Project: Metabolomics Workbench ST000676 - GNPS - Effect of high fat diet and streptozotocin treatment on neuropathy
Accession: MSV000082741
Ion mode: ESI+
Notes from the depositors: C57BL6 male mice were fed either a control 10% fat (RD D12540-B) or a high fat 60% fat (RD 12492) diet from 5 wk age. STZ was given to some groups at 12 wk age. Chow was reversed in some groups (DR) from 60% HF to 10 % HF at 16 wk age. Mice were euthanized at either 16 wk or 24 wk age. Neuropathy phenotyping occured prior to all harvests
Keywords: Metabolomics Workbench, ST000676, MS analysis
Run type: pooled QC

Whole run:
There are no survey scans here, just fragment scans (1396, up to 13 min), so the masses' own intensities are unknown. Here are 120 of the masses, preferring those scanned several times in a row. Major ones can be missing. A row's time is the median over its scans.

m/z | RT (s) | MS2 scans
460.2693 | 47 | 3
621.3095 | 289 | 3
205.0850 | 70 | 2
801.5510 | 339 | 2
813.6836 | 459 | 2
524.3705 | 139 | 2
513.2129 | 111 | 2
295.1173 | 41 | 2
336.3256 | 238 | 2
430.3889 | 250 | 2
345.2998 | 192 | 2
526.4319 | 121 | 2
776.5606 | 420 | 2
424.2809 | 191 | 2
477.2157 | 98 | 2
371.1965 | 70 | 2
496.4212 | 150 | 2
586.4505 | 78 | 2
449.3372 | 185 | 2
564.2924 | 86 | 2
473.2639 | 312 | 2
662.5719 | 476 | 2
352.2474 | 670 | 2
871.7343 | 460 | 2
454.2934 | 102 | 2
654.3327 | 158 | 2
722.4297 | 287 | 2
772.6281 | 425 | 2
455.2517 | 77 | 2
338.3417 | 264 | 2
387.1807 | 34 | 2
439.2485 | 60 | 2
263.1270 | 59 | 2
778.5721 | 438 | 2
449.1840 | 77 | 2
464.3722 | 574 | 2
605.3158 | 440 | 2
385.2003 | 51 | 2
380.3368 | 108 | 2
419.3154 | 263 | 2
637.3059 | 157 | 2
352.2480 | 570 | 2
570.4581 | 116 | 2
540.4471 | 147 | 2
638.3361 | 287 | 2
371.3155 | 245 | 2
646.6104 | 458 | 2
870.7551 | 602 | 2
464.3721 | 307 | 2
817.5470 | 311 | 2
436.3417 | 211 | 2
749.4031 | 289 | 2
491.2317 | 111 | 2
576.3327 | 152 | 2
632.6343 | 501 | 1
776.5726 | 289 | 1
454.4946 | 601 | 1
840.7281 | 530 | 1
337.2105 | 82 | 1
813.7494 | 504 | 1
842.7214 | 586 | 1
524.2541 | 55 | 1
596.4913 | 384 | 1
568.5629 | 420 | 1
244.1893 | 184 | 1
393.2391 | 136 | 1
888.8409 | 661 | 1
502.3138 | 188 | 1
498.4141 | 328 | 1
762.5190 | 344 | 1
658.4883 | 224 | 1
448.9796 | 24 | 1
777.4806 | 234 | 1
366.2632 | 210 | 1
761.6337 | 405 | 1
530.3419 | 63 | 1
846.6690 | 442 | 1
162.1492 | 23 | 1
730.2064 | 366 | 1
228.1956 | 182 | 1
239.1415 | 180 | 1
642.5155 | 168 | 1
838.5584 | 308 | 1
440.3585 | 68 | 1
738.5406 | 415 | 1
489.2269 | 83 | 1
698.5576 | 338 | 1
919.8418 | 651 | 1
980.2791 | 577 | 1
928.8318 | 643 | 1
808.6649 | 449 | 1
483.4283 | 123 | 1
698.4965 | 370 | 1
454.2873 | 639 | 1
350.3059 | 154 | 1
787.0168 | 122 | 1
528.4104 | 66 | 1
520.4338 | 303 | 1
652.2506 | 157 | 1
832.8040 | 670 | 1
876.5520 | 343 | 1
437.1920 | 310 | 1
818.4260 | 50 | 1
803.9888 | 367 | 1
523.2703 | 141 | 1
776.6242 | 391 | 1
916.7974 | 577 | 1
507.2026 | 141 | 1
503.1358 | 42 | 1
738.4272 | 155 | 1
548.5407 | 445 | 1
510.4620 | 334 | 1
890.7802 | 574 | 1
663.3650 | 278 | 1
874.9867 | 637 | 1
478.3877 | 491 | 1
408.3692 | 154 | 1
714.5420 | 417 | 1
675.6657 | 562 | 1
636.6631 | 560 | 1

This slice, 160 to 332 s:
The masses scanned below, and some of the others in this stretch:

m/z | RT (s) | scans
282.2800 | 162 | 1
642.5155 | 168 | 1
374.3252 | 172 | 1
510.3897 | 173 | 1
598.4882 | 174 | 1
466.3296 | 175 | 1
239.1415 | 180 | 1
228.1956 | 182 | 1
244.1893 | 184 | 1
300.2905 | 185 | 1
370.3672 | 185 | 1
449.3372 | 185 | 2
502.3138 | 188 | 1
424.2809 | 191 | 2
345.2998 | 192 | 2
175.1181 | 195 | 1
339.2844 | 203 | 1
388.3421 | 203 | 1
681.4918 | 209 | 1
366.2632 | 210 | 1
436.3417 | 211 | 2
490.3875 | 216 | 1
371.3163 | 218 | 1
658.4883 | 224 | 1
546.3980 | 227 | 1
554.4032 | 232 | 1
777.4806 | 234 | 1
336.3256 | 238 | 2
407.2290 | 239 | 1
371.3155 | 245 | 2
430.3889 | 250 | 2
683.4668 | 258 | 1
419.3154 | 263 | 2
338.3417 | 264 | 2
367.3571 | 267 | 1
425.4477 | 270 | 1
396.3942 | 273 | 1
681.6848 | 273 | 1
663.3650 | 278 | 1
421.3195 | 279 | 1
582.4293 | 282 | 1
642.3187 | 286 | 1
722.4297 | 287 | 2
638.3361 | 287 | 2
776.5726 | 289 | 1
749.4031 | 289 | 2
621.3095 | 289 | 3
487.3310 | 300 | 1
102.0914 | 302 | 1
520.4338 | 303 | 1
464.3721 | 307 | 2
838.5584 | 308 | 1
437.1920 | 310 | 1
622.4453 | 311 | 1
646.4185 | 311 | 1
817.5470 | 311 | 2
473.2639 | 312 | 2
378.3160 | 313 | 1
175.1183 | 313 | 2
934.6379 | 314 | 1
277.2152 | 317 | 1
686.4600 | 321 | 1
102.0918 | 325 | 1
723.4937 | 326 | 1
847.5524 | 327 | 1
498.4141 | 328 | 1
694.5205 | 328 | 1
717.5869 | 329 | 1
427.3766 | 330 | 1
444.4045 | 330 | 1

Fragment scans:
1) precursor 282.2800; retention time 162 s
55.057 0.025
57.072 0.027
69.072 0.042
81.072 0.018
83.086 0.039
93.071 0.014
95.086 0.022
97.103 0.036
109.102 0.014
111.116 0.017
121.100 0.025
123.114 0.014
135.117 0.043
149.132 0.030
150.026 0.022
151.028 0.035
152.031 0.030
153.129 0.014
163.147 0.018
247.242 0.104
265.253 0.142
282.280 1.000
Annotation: Composition C18H36NO+; not identified further.

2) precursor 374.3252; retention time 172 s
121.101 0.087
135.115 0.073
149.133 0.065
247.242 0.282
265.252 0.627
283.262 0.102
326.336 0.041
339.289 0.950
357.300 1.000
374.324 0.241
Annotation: [M+NH4]+ of MG 18:1, C21H40O4.

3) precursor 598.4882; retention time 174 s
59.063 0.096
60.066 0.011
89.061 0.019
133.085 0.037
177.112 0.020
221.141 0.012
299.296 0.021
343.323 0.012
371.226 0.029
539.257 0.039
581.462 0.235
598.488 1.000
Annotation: Ion C31H68NO9+, likely [M+NH4]+ of C31H64O9; structure open. Class: Organooxygen compounds.
Possible structures for C31H64O9 [M+NH4]+ (probability):
49% CCCCCCCCCCCCCCCOCCOCCOCCOCCOCCOCCOCCOCCO
5% CC(C)CCCC(C)CCCC(C)CCOCCOCCOCCOCCOCCOCCOCCOCCO
46% something else

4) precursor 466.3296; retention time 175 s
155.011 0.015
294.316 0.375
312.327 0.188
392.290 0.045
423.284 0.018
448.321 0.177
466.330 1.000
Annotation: Ion C23H49NO6P+, likely [M+H]+ of C23H48NO6P; structure open.

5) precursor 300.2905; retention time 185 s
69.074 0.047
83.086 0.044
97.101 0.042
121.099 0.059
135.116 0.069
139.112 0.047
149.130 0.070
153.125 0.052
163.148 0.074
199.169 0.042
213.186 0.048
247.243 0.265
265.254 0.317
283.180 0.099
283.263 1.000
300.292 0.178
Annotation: Composition C18H38NO2+; not identified further.

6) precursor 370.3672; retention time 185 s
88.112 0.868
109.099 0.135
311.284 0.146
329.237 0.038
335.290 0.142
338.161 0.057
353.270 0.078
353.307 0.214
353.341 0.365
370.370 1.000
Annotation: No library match. Formula candidates: C23H48NO2+ 0.80. Top candidate: [M+H]+ of C23H47NO2. Losses from the precursor: NH3 to 353.341. Small ions: 88.112 C5H14N+.

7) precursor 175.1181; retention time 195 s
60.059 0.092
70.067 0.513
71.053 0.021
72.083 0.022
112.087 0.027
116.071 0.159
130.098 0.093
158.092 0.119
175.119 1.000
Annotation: [M+H]+, C6H14N4O2, N=C(N)NCCCC(N)C(=O)O, Arginine [level 2]

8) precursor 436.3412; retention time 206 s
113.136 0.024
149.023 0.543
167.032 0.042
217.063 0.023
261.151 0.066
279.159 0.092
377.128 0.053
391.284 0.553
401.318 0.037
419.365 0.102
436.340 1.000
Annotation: Ion C26H46NO4+, likely [M+NH4]+ of C26H42O4; structure open.

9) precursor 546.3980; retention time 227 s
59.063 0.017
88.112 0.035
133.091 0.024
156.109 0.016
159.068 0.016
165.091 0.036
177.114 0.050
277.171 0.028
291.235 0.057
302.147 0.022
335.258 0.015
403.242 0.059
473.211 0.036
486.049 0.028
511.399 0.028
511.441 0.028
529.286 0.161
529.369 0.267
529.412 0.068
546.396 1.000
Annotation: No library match. Formula: undetermined. Losses from the precursor: NH3 to 529.369. Small ions: 88.112 C5H14N+.

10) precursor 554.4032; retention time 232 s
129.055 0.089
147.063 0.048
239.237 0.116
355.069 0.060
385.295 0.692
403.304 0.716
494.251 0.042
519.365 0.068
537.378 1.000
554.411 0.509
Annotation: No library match. Formula candidates: C31H56NO7+ 0.72; C29H57NNaO7+ 0.17. Top candidate: [M+NH4]+ of C31H52O7. Losses from the precursor: NH3 to 537.378.

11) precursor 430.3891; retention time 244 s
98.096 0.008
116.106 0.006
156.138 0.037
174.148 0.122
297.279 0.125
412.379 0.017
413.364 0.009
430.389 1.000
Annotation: Ion C25H52NO4+, likely [M+H]+ of C25H51NO4; structure open.
Possible structures for C25H51NO4 [M+H]+ (probability):
17% CCCCCCCCCCCCCCCC(=O)OC(C)CN(CC(C)O)CC(C)O (in silico)
83% something else

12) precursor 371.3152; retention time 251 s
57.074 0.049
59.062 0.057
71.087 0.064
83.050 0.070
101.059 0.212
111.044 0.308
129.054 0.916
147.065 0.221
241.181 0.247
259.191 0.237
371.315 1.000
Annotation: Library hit: Di(2-ethylhexyl) adipate; C22H42O4; [M+H]+; CCCCC(CC)COC(=O)CCCCC(=O)OCC(CC)CCCC.

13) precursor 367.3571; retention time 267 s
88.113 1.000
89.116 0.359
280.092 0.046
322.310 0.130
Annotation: Ion formula probably C24H47O2+. Some main peaks are unassigned, so the spectrum may be mixed.

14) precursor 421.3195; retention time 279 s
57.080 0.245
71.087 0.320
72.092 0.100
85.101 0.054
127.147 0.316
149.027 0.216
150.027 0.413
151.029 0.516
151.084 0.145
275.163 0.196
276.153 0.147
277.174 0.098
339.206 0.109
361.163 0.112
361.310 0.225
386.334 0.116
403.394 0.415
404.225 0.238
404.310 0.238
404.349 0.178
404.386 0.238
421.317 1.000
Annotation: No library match. Formula: undetermined. Small ions: 127.147 C9H19+, 85.101 C6H13+.

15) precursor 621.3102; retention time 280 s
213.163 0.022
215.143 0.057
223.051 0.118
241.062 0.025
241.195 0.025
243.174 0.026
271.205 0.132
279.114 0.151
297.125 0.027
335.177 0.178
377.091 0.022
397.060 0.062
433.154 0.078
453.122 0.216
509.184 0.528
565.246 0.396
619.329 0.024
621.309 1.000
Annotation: Ion C33H51O7P2+, likely [M+H]+ of C33H50O7P2; structure open.

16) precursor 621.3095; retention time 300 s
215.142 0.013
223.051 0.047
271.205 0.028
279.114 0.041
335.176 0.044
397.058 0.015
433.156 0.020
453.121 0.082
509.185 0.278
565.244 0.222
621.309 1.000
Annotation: Ion C33H51O7P2+, likely [M+H]+ of C33H50O7P2; structure open. Class: Benzene and substituted derivatives.

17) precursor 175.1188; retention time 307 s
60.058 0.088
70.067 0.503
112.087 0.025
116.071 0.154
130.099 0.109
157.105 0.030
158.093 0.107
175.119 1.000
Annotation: Arginine, C6H14N4O2, [M+H]+, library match (level 2). SMILES N=C(N)NCCCC(N)C(=O)O

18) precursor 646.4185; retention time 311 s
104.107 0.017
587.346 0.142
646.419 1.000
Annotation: Tentatively the lipid LPC 24:0 (C32H66NO7P, [M+K]+). Another ion of the same compound would help confirm this.

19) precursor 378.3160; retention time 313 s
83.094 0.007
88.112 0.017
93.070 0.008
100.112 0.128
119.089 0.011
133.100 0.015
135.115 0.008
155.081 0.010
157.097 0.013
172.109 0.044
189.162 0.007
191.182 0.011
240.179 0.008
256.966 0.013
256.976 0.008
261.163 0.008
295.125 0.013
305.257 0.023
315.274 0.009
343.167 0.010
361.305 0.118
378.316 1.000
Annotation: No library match. Formula: undetermined. Small ions: 133.100 C10H13+, 100.112 C6H14N+, 93.070 C7H9+, 88.112 C5H14N+.

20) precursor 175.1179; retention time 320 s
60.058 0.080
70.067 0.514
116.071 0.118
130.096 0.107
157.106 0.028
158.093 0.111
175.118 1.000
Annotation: [M+H]+ of Arginine (C6H14N4O2); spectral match. C(CCC(N)C(=O)O)NC(=N)N

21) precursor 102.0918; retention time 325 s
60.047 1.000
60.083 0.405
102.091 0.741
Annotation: Ion formula probably C5H12NO+.

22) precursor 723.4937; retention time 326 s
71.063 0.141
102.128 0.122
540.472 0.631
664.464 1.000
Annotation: Ion formula probably C39H73NaO8P+. Another ion of the same compound would help confirm this.

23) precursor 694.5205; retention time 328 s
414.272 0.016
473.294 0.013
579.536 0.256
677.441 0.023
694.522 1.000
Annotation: Likely the lipid HexCer 32:1;O2 (C38H73NO8, [M+Na]+). Another ion of the same compound would help confirm this.

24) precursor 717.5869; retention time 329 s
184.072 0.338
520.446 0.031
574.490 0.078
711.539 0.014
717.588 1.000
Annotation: Fragments are those of a sphingomyelin. Mass fits SM 35:1;O2, C40H81N2O6P, as [M+H]+.

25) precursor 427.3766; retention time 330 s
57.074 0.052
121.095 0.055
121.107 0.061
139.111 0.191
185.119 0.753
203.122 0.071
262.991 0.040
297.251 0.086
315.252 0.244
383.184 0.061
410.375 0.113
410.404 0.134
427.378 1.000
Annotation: Composition C26H51O4+; not identified further. A better scan would help confirm this.

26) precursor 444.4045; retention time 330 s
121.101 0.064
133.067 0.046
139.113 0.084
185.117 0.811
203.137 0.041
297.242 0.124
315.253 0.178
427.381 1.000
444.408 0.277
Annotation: Composition C26H54NO4+; not identified further. Another ion of the same compound would help confirm this.

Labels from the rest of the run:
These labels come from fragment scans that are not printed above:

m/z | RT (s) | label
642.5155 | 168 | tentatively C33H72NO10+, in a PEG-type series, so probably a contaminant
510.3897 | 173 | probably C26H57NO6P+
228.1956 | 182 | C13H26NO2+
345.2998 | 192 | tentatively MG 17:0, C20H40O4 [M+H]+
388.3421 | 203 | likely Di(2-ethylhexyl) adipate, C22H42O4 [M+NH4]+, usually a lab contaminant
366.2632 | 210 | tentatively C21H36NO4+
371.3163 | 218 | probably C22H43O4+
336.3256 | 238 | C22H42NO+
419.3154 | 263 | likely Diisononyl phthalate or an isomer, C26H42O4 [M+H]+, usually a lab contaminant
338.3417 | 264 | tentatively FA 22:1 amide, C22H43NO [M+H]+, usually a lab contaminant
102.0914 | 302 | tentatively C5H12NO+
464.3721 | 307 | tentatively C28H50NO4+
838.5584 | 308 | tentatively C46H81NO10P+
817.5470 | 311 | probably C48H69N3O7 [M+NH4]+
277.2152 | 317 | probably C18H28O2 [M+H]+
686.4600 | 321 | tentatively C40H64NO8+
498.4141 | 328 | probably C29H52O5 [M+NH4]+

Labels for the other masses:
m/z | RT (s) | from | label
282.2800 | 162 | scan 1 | C18H36NO+
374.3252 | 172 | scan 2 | MG 18:1, C21H40O4 [M+NH4]+
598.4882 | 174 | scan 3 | probably C31H64O9 [M+NH4]+, in a PEG-type series, so probably a contaminant
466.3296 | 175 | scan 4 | probably C23H48NO6P [M+H]+
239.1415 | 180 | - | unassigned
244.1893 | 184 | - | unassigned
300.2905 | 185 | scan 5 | C18H38NO2+
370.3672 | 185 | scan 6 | unassigned
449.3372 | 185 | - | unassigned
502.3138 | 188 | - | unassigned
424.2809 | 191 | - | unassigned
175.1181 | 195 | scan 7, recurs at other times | putatively Arginine, C6H14N4O2 [M+H]+ (perhaps background, or a peak's tail)
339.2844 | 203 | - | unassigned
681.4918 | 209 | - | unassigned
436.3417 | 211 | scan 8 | probably C26H42O4 [M+NH4]+
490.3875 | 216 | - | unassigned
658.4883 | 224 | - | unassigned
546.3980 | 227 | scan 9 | unassigned
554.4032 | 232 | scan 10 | unassigned
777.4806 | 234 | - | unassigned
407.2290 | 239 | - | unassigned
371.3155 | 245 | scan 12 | putatively Di(2-ethylhexyl) adipate, C22H42O4 [M+H]+, usually a lab contaminant
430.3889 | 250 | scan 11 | probably C25H51NO4 [M+H]+
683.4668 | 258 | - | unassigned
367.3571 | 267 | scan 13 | tentatively C24H47O2+ (the spectrum may be mixed)
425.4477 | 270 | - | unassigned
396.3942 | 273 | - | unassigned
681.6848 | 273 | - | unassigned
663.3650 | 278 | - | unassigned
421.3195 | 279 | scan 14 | unassigned
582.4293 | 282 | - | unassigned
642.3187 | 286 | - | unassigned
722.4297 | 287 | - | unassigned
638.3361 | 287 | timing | probably [M+NH4]+ of the molecule that gives 621.3095 (C33H50O7P2)
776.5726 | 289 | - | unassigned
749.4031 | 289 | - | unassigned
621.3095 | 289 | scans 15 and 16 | probably C33H50O7P2 [M+H]+
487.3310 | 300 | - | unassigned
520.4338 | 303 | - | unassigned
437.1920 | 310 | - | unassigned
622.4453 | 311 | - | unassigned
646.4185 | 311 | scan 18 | tentatively LPC 24:0, C32H66NO7P [M+K]+
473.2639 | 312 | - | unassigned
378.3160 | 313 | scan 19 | unassigned
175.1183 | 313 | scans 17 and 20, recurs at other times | putatively Arginine, C6H14N4O2 [M+H]+ (perhaps background, or a peak's tail)
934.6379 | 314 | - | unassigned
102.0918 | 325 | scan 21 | tentatively C5H12NO+
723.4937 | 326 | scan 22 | tentatively C39H73NaO8P+
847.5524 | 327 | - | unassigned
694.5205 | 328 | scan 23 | likely HexCer 32:1;O2, C38H73NO8 [M+Na]+
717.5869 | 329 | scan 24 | SM 35:1;O2, C40H81N2O6P [M+H]+
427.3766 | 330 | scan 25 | probably C26H51O4+
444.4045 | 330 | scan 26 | probably C26H54NO4+

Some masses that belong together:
- At 289 s, 2 masses probably come from one molecule, C33H50O7P2: 621.3095 [M+H]+ and 638.3361 [M+NH4]+.